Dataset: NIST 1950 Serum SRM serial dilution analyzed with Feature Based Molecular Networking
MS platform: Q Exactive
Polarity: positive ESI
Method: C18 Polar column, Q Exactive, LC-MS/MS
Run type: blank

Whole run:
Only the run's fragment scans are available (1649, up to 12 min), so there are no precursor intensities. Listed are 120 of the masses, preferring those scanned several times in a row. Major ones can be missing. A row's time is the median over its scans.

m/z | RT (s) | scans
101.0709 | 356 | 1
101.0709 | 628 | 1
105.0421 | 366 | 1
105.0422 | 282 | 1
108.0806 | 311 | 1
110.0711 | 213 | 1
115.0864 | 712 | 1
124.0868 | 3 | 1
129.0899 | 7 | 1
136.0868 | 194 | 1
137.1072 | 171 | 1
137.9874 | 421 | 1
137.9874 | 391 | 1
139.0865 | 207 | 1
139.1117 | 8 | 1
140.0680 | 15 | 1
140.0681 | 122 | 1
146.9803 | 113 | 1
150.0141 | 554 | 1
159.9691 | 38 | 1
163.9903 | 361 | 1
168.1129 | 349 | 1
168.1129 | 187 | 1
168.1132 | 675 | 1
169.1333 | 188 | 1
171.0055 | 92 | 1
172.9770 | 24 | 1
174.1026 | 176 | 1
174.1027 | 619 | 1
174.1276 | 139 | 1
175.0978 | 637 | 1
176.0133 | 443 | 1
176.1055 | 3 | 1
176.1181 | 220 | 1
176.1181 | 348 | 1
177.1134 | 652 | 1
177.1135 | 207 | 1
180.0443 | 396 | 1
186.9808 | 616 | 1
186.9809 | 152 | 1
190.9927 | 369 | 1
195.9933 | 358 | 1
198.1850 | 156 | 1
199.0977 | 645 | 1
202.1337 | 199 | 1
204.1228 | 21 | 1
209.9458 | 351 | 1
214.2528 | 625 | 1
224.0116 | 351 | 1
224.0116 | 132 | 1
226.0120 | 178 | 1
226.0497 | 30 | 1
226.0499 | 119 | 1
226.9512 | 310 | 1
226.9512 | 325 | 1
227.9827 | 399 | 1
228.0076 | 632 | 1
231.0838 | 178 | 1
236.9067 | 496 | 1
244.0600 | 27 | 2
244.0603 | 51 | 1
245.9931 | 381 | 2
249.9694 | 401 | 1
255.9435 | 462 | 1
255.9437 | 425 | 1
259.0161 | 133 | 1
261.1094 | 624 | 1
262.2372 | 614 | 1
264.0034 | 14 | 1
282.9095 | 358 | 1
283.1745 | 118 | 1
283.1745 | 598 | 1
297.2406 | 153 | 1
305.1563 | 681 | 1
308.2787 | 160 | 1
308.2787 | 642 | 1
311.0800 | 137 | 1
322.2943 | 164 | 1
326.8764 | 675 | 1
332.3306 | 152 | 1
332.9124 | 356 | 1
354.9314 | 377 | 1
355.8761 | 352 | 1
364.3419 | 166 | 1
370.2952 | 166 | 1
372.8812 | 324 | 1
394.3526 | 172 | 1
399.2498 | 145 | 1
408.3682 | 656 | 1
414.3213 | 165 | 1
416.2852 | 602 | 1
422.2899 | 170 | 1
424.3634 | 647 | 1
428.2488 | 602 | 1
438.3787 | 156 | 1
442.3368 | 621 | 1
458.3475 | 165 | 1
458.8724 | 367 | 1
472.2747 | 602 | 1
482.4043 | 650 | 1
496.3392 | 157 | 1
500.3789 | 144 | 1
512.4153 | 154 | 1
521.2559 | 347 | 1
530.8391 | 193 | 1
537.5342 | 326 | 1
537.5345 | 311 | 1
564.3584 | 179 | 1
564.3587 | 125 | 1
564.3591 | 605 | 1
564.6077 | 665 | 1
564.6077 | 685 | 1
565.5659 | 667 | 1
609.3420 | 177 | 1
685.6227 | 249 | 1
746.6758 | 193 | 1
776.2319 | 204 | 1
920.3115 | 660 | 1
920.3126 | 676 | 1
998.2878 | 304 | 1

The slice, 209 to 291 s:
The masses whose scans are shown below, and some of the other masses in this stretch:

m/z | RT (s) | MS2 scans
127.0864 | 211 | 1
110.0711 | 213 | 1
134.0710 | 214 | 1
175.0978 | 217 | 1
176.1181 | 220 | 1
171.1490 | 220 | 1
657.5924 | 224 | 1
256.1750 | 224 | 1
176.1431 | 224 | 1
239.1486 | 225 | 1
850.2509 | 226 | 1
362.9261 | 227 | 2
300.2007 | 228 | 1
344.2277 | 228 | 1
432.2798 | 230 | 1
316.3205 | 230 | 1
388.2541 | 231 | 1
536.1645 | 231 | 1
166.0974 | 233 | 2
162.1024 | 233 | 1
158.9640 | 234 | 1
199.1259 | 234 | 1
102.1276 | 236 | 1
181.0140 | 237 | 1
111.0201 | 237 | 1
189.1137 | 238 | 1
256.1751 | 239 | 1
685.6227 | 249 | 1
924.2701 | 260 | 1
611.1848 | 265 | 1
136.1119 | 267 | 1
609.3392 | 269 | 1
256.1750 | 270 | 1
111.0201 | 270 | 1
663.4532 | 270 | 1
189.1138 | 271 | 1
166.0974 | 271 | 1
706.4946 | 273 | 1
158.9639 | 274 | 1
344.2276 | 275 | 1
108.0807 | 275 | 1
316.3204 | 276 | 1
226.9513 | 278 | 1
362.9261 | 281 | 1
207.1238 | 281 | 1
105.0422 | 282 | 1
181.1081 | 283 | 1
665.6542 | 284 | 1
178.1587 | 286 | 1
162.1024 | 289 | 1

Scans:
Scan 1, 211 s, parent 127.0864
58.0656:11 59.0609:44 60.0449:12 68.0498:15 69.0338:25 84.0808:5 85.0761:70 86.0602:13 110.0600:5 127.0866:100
Composition C6H11N2O+; not identified further. Estimated probability 1.00.
Peak assignments:
  127.0866: C6H11N2O+ precursor
  110.0600: C6H8NO+ loss of NH3
  86.0602: C4H8NO+ loss of C2H3N
  85.0761: C4H9N2+ loss of C2H2O
  84.0808: C5H10N+ loss of HNCO
  69.0338: C4H5O+ loss of C2H6N2
  68.0498: C4H6N+ loss of C2H5NO
  60.0449: C2H6NO+ loss of C4H5N
  59.0609: C2H7N2+ loss of C4H4O
  58.0656: C3H8N+ loss of C3H3NO

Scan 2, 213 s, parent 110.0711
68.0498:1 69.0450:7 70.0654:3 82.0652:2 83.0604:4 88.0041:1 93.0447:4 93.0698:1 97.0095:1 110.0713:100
Composition C5H8N3+; not identified further. Estimated probability 1.00.
Peak assignments:
  110.0713: C5H8N3+ precursor
  93.0447: C5H5N2+ loss of NH3
  83.0604: C4H7N2+ loss of HCN
  70.0654: C4H8N+ loss of CN2
  69.0450: C3H5N2+ loss of C2H3N
  68.0498: C4H6N+ loss of CH2N2

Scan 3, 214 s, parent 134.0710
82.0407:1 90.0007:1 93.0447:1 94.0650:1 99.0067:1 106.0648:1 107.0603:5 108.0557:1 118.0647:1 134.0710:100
Ion C7H8N3+, likely [M+H]+ of C7H7N3; structure open. Estimated probability 0.94.
Ranked candidates for C7H7N3 [M+H]+:
  6-Aminoindazole, Nc1ccc2cn[nH]c2c1: 13%
  1H-indazol-5-amine, Nc1ccc2[nH]ncc2c1: 4%
  not listed: 83%
Peak assignments:
  134.0710: C7H8N3+ precursor
  108.0557: C5H6N3+ loss of C2H2
  107.0603: C6H7N2+ loss of HCN
  94.0650: C6H8N+ loss of CN2
  93.0447: C5H5N2+ loss of C2H3N
  82.0407: C3H4N3+ loss of C4H4

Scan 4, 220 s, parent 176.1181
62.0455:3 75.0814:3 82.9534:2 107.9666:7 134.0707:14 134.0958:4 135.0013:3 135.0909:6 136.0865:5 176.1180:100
Composition C10H14N3+; not identified further. Estimated probability 0.94.
Peak assignments:
  176.1180: C10H14N3+ precursor
  136.0865: C7H10N3+ loss of C3H4
  135.0909: C8H11N2+ loss of C2H3N
  134.0958: C9H12N+ loss of CH2N2
  134.0707: C7H8N3+ loss of C3H6

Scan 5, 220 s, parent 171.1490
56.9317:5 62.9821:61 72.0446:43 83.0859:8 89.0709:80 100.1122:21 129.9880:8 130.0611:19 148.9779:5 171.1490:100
Ion C9H19N2O+, likely [M+H]+ of C9H18N2O; structure open. Estimated probability 0.96.
Ranked candidates for C9H18N2O [M+H]+:
  3-Cyclohexyl-1,1-dimethylurea, CN(C)C(=O)NC1CCCCC1: 16%
  not listed: 84%
Peak assignments:
  171.1490: C9H19N2O+ precursor
  100.1122: C6H14N+ loss of C3H5NO
  89.0709: C3H9N2O+ loss of C6H10
  83.0859: C6H11+ loss of C3H8N2O
  72.0446: C3H6NO+ loss of C6H13N

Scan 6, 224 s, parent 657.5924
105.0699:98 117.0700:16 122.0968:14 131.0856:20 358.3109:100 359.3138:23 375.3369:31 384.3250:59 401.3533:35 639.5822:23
Tentative composition C42H77N2O3+. Estimated probability 0.65.
Peak assignments:
  639.5822: C42H75N2O2+ loss of H2O
  401.3533: C26H45N2O+
  384.3250: C26H42NO+
  375.3369: C24H43N2O+
  358.3109: C24H40NO+
  131.0856: C10H11+
  122.0968: C8H12N+
  117.0700: C9H9+
  105.0699: C8H9+

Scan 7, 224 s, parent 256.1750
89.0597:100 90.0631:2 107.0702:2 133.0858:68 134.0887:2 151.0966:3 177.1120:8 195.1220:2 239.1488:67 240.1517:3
Tentatively pentaethylene glycol, OCCOCCOCCOCCOCCO (C10H22O6, [M+NH4]+). Estimated probability 0.61. Likely class: Organooxygen compounds.
Ranked candidates for C10H22O6 [M+NH4]+:
  pentaethylene glycol, OCCOCCOCCOCCOCCO: 61%
  not listed: 39%
Peak assignments:
  239.1488: C10H23O6+ loss of NH3
  177.1120: C8H17O4+
  133.0858: C6H13O3+
  89.0597: C4H9O2+

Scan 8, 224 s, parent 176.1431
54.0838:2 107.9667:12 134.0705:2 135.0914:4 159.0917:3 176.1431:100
Tentative composition C12H18N+.

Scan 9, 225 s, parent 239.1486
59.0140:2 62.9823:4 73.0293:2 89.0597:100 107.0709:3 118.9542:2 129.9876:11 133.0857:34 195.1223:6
[M+H]+ of C10H22O6; probably pentaethylene glycol, OCCOCCOCCOCCOCCO or a near isomer. Estimated probability 0.80.
Ranked candidates for C10H22O6 [M+H]+:
  pentaethylene glycol, OCCOCCOCCOCCOCCO: 44%
  not listed: 56%
Peak assignments:
  195.1223: C8H19O5+ loss of C2H4O
  133.0857: C6H13O3+
  89.0597: C4H9O2+

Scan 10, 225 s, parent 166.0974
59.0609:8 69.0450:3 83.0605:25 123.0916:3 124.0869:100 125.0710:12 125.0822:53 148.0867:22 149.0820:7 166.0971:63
Ion C8H12N3O+, likely [M+H]+ of C8H11N3O; structure open. Estimated probability 0.88.
Ranked candidates for C8H11N3O [M+H]+:
  N-(2,5-dimethylpyrimidin-4-yl)acetamide, CC(=O)Nc1nc(C)ncc1C (in silico): 9%
  CC(=O)Nc1cnc(C)nc1C (in silico): 4%
  CC(=O)Nc1nc(C)cnc1C (in silico): 4%
  not listed: 83%
Peak assignments:
  166.0971: C8H12N3O+ precursor
  148.0867: C8H10N3+ loss of H2O
  125.0710: C6H9N2O+ loss of C2H3N
  124.0869: C6H10N3+ loss of C2H2O
  83.0605: C4H7N2+ loss of C4H5NO
  59.0609: C2H7N2+

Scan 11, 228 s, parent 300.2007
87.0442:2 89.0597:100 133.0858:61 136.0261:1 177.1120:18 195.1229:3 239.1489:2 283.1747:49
Tentatively Hexaethylene glycol, OCCOCCOCCOCCOCCOCCO (C12H26O7, [M+NH4]+). Estimated probability 0.60.
Ranked candidates for C12H26O7 [M+NH4]+:
  Hexaethylene glycol, OCCOCCOCCOCCOCCOCCO: 60%
  not listed: 40%
Peak assignments:
  283.1747: C12H27O7+ loss of NH3
  133.0858: C6H13O3+
  89.0597: C4H9O2+

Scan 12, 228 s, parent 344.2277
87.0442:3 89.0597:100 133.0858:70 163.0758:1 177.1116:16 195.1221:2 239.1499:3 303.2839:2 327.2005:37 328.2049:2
Tentatively heptaethylene glycol, OCCOCCOCCOCCOCCOCCOCCO (C14H30O8, [M+NH4]+). Estimated probability 0.63.
Ranked candidates for C14H30O8 [M+NH4]+:
  heptaethylene glycol, OCCOCCOCCOCCOCCOCCOCCO: 63%
  not listed: 37%
Peak assignments:
  327.2005: C14H31O8+ loss of NH3
  177.1116: C8H17O4+
  133.0858: C6H13O3+
  89.0597: C4H9O2+

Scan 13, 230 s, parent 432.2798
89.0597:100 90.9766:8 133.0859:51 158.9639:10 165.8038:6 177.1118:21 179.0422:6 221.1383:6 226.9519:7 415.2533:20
Nonaethylene glycol, OCCOCCOCCOCCOCCOCCOCCOCCOCCO or a close isomer (C18H38O10, [M+NH4]+). Estimated probability 0.92. Likely class: Organooxygen compounds.
Ranked candidates for C18H38O10 [M+NH4]+:
  Nonaethylene glycol, OCCOCCOCCOCCOCCOCCOCCOCCOCCO: 43%
  not listed: 57%
Peak assignments:
  415.2533: C18H39O10+ loss of NH3
  221.1383: C10H21O5+
  177.1118: C8H17O4+
  133.0859: C6H13O3+
  89.0597: C4H9O2+

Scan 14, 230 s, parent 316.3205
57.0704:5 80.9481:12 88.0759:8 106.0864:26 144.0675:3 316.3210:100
Composition C19H42NO2+; not identified further. Estimated probability 0.95.
Peak assignments:
  316.3210: C19H42NO2+ precursor
  106.0864: C4H12NO2+
  88.0759: C4H10NO+
  57.0704: C4H9+

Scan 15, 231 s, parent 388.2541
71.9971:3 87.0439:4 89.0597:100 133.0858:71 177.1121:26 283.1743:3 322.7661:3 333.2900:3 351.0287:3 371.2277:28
Tentatively Octaethylene glycol, OCCOCCOCCOCCOCCOCCOCCOCCO (C16H34O9, [M+NH4]+). Estimated probability 0.63.
Ranked candidates for C16H34O9 [M+NH4]+:
  Octaethylene glycol, OCCOCCOCCOCCOCCOCCOCCOCCO: 63%
  not listed: 37%
Peak assignments:
  371.2277: C16H35O9+ loss of NH3
  177.1121: C8H17O4+
  133.0858: C6H13O3+
  89.0597: C4H9O2+

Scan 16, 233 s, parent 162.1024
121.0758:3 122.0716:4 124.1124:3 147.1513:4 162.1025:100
Composition C9H12N3+; not identified further. Estimated probability 0.92.
Peak assignments:
  162.1025: C9H12N3+ precursor
  122.0716: C6H8N3+ loss of C3H4
  121.0758: C7H9N2+ loss of C2H3N

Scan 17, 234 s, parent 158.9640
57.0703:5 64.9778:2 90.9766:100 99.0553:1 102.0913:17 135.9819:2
Likely salt cluster ion. Estimated probability 0.80.

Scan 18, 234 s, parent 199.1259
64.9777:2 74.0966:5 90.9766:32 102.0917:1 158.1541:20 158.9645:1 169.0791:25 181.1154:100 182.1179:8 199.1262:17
Precursor loses H2O to 181.1154.

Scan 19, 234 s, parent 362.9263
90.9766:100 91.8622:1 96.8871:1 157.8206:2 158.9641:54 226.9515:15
Likely salt cluster ion. Estimated probability 0.94.

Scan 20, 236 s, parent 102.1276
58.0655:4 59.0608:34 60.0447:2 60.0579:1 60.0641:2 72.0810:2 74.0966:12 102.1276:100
Ion C6H16N+, likely [M+H]+ of C6H15N; structure open.

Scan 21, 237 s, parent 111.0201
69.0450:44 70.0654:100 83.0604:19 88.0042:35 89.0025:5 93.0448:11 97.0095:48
No confident match or formula.

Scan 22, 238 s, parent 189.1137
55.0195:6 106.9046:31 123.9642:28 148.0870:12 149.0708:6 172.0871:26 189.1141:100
Composition C10H13N4+; not identified further. Another ion of the same compound would help confirm this.

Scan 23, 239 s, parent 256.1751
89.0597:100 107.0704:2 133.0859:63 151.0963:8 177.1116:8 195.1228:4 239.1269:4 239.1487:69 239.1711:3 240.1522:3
Tentatively pentaethylene glycol, OCCOCCOCCOCCOCCO (C10H22O6, [M+NH4]+). Estimated probability 0.61. Likely class: Organooxygen compounds.
Ranked candidates for C10H22O6 [M+NH4]+:
  pentaethylene glycol, OCCOCCOCCOCCOCCO: 61%
  not listed: 39%
Peak assignments:
  239.1487: C10H23O6+ loss of NH3
  177.1116: C8H17O4+
  151.0963: C6H15O4+
  133.0859: C6H13O3+
  89.0597: C4H9O2+

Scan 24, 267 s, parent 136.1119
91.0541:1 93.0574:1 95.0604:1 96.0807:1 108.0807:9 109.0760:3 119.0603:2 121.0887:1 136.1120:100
Composition C9H14N+; not identified further. Estimated probability 0.94.
Peak assignments:
  136.1120: C9H14N+ precursor
  121.0887: C8H11N+•
  108.0807: C7H10N+ loss of C2H4
  96.0807: C6H10N+ loss of C3H4
  91.0541: C7H7+ loss of C2H7N

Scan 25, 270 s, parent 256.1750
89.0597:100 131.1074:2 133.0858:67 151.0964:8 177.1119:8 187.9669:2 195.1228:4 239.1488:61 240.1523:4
Tentatively pentaethylene glycol, OCCOCCOCCOCCOCCO (C10H22O6, [M+NH4]+). Estimated probability 0.61.
Ranked candidates for C10H22O6 [M+NH4]+:
  pentaethylene glycol, OCCOCCOCCOCCOCCO: 61%
  not listed: 39%
Peak assignments:
  239.1488: C10H23O6+ loss of NH3
  195.1228: C8H19O5+ loss of C2H7NO
  177.1119: C8H17O4+
  151.0964: C6H15O4+
  133.0858: C6H13O3+
  89.0597: C4H9O2+

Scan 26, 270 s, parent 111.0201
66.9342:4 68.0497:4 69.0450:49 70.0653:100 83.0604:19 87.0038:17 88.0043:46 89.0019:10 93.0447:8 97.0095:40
No confident match or formula.

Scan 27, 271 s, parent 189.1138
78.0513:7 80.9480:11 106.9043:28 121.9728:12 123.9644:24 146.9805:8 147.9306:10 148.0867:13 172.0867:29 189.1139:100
Tentative composition C10H13N4+. Another ion of the same compound would help confirm this.

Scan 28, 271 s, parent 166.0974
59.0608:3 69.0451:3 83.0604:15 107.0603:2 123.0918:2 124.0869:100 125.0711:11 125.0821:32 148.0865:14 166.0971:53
Ion C8H12N3O+, likely [M+H]+ of C8H11N3O; structure open. Estimated probability 0.89.
Ranked candidates for C8H11N3O [M+H]+:
  N-(2,5-dimethylpyrimidin-4-yl)acetamide, CC(=O)Nc1nc(C)ncc1C (in silico): 9%
  CC(=O)Nc1cnc(C)nc1C (in silico): 4%
  CC(=O)Nc1nc(C)cnc1C (in silico): 4%
  not listed: 83%
Peak assignments:
  166.0971: C8H12N3O+ precursor
  148.0865: C8H10N3+ loss of H2O
  125.0711: C6H9N2O+ loss of C2H3N
  124.0869: C6H10N3+ loss of C2H2O
  83.0604: C4H7N2+ loss of C4H5NO

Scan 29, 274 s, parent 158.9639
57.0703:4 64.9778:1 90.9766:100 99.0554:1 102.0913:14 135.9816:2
Likely salt cluster ion. Estimated probability 0.80.

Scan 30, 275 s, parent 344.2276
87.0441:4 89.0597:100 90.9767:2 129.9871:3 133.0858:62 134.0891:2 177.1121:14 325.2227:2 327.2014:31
Tentatively heptaethylene glycol, OCCOCCOCCOCCOCCOCCOCCO (C14H30O8, [M+NH4]+). Estimated probability 0.63. Likely class: Organooxygen compounds.
Ranked candidates for C14H30O8 [M+NH4]+:
  heptaethylene glycol, OCCOCCOCCOCCOCCOCCOCCO: 63%
  not listed: 37%
Peak assignments:
  327.2014: C14H31O8+ loss of NH3
  177.1121: C8H17O4+
  133.0858: C6H13O3+
  89.0597: C4H9O2+

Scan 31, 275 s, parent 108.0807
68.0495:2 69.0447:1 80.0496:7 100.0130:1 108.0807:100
Ion C7H10N+, likely [M+H]+ of C7H9N; structure open. Estimated probability 0.75.
Ranked candidates:
  3-ethylpyridine, CCc1cccnc1 as [M+H]+: 5%
  1-ethylpyridin-1-ium, CC[n+]1ccccc1 as [M]+: 5%
  not listed: 90%
Peak assignments:
  108.0807: C7H10N+ precursor
  80.0496: C5H6N+ loss of C2H4
  68.0495: C4H6N+ loss of C3H4

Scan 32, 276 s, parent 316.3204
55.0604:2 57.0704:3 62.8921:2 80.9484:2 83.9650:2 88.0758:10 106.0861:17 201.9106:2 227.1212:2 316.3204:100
Tentative formulas, best first: C19H42NO2+ 0.29.

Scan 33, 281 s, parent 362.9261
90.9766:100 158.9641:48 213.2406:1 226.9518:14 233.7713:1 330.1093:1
Likely salt cluster ion. Estimated probability 0.94.

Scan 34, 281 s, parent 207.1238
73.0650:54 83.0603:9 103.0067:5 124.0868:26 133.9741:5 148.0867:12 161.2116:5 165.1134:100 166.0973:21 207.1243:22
Composition C10H15N4O+; not identified further. Estimated probability 0.99.
Peak assignments:
  207.1243: C10H15N4O+ precursor
  166.0973: C8H12N3O+ loss of C2H3N
  165.1134: C8H13N4+ loss of C2H2O
  148.0867: C8H10N3+ loss of C2H5NO
  124.0868: C6H10N3+ loss of C4H5NO
  83.0603: C4H7N2+
  73.0650: C4H9O+

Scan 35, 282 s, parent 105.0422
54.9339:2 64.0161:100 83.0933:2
Tentative composition C4H6N2Na+. Estimated probability 0.83.
Peak assignments:
  64.0161: C2H3NNa+ loss of C2H3N

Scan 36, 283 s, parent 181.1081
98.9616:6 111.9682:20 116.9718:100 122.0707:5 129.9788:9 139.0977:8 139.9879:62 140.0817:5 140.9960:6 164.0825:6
Tentative composition C8H13N4O+. This spectrum alone may not be enough to confirm it. Some main peaks are unassigned, so the spectrum may be mixed.

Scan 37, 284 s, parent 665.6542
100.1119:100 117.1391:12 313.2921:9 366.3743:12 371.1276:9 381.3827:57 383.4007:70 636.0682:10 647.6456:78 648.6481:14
Ion C42H85N2O3+, likely [M+H]+ of C42H84N2O3; structure open. Estimated probability 0.97. Likely class: Fatty Acyls.
Ranked candidates for C42H84N2O3 [M+H]+:
  CCCCCCCCCCCCCCCCCC(=O)NCCCCCCNC(=O)CCCCCCCCCCC(O)CCCCCC (in silico): 18%
  CCCCCCCCCCCCCCCCCC(=O)NCCCCCCNC(=O)CC(O)CCCCCCCCCCCCCCC (in silico): 3%
  not listed: 79%
Peak assignments:
  647.6456: C42H83N2O2+ loss of H2O
  383.4007: C24H51N2O+
  381.3827: C24H49N2O+
  366.3743: C24H48NO+
  117.1391: C6H17N2+
  100.1119: C6H14N+

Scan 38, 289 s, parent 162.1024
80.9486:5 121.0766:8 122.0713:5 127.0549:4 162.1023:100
Composition C9H12N3+; not identified further. Estimated probability 0.97.
Peak assignments:
  162.1023: C9H12N3+ precursor
  122.0713: C6H8N3+ loss of C3H4
  121.0766: C7H9N2+ loss of C2H3N

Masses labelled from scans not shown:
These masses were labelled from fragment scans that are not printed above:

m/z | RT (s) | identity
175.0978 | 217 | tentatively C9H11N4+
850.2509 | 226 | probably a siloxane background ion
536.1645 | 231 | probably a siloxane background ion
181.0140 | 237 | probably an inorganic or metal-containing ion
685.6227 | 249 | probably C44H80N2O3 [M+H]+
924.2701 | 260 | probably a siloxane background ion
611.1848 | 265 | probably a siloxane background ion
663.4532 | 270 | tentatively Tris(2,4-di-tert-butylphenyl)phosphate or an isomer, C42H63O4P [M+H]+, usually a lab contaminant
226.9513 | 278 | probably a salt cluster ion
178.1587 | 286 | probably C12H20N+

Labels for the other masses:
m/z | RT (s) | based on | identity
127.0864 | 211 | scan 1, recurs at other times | C6H11N2O+ (perhaps background, or a peak's tail)
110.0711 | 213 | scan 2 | C5H8N3+
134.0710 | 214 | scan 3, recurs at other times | probably C7H7N3 [M+H]+ (perhaps background, or a peak's tail)
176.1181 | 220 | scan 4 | C10H14N3+
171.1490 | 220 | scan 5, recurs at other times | probably C9H18N2O [M+H]+ (perhaps background, or a peak's tail)
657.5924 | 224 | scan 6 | tentatively C42H77N2O3+
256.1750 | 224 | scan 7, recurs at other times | tentatively pentaethylene glycol, C10H22O6 [M+NH4]+, usually a lab contaminant (perhaps background, or a peak's tail)
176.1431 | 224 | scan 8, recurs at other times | tentatively C12H18N+ (perhaps background, or a peak's tail)
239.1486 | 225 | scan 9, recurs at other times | likely pentaethylene glycol or an isomer, C10H22O6 [M+H]+, usually a lab contaminant (perhaps background, or a peak's tail)
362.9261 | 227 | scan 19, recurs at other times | probably a salt cluster ion (perhaps background, or a peak's tail)
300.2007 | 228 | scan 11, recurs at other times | tentatively Hexaethylene glycol, C12H26O7 [M+NH4]+, usually a lab contaminant (perhaps background, or a peak's tail)
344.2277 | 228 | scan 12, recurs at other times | tentatively heptaethylene glycol, C14H30O8 [M+NH4]+, usually a lab contaminant (perhaps background, or a peak's tail)
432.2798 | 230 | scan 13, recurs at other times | Nonaethylene glycol or an isomer, C18H38O10 [M+NH4]+, usually a lab contaminant (perhaps background, or a peak's tail)
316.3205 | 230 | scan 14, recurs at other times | C19H42NO2+ (perhaps background, or a peak's tail)
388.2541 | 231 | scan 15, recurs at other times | tentatively Octaethylene glycol, C16H34O9 [M+NH4]+, usually a lab contaminant (perhaps background, or a peak's tail)
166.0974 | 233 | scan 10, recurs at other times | probably C8H11N3O [M+H]+ (perhaps background, or a peak's tail)
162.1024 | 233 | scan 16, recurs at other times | C9H12N3+ (perhaps background, or a peak's tail)
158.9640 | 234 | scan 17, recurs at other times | probably a salt cluster ion (perhaps background, or a peak's tail)
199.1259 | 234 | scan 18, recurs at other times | unassigned (perhaps background, or a peak's tail)
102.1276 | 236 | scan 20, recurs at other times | probably C6H15N [M+H]+ (perhaps background, or a peak's tail)
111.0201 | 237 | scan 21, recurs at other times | unassigned (perhaps background, or a peak's tail)
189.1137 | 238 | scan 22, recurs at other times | probably C10H13N4+ (perhaps background, or a peak's tail)
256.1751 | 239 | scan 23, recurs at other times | tentatively pentaethylene glycol, C10H22O6 [M+NH4]+, usually a lab contaminant (perhaps background, or a peak's tail)
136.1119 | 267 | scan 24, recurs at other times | C9H14N+ (perhaps background, or a peak's tail)
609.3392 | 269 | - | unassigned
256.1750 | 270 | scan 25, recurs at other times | tentatively pentaethylene glycol, C10H22O6 [M+NH4]+, usually a lab contaminant (perhaps background, or a peak's tail)
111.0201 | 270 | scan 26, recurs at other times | unassigned (perhaps background, or a peak's tail)
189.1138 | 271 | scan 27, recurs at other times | tentatively C10H13N4+ (perhaps background, or a peak's tail)
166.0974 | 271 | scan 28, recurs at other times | probably C8H11N3O [M+H]+ (perhaps background, or a peak's tail)
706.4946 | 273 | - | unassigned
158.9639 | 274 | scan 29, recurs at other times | probably a salt cluster ion (perhaps background, or a peak's tail)
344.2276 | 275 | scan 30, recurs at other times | tentatively heptaethylene glycol, C14H30O8 [M+NH4]+, usually a lab contaminant (perhaps background, or a peak's tail)
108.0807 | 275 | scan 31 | probably C7H9N [M+H]+
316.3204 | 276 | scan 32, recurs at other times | unassigned (perhaps background, or a peak's tail)
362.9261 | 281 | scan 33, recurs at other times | probably a salt cluster ion (perhaps background, or a peak's tail)
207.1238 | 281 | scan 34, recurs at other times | C10H15N4O+ (perhaps background, or a peak's tail)
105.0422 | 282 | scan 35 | tentatively C4H6N2Na+
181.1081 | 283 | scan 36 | tentatively C8H13N4O+ (the spectrum may be mixed)
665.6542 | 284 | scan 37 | probably C42H84N2O3 [M+H]+
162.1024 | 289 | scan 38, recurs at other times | C9H12N3+ (perhaps background, or a peak's tail)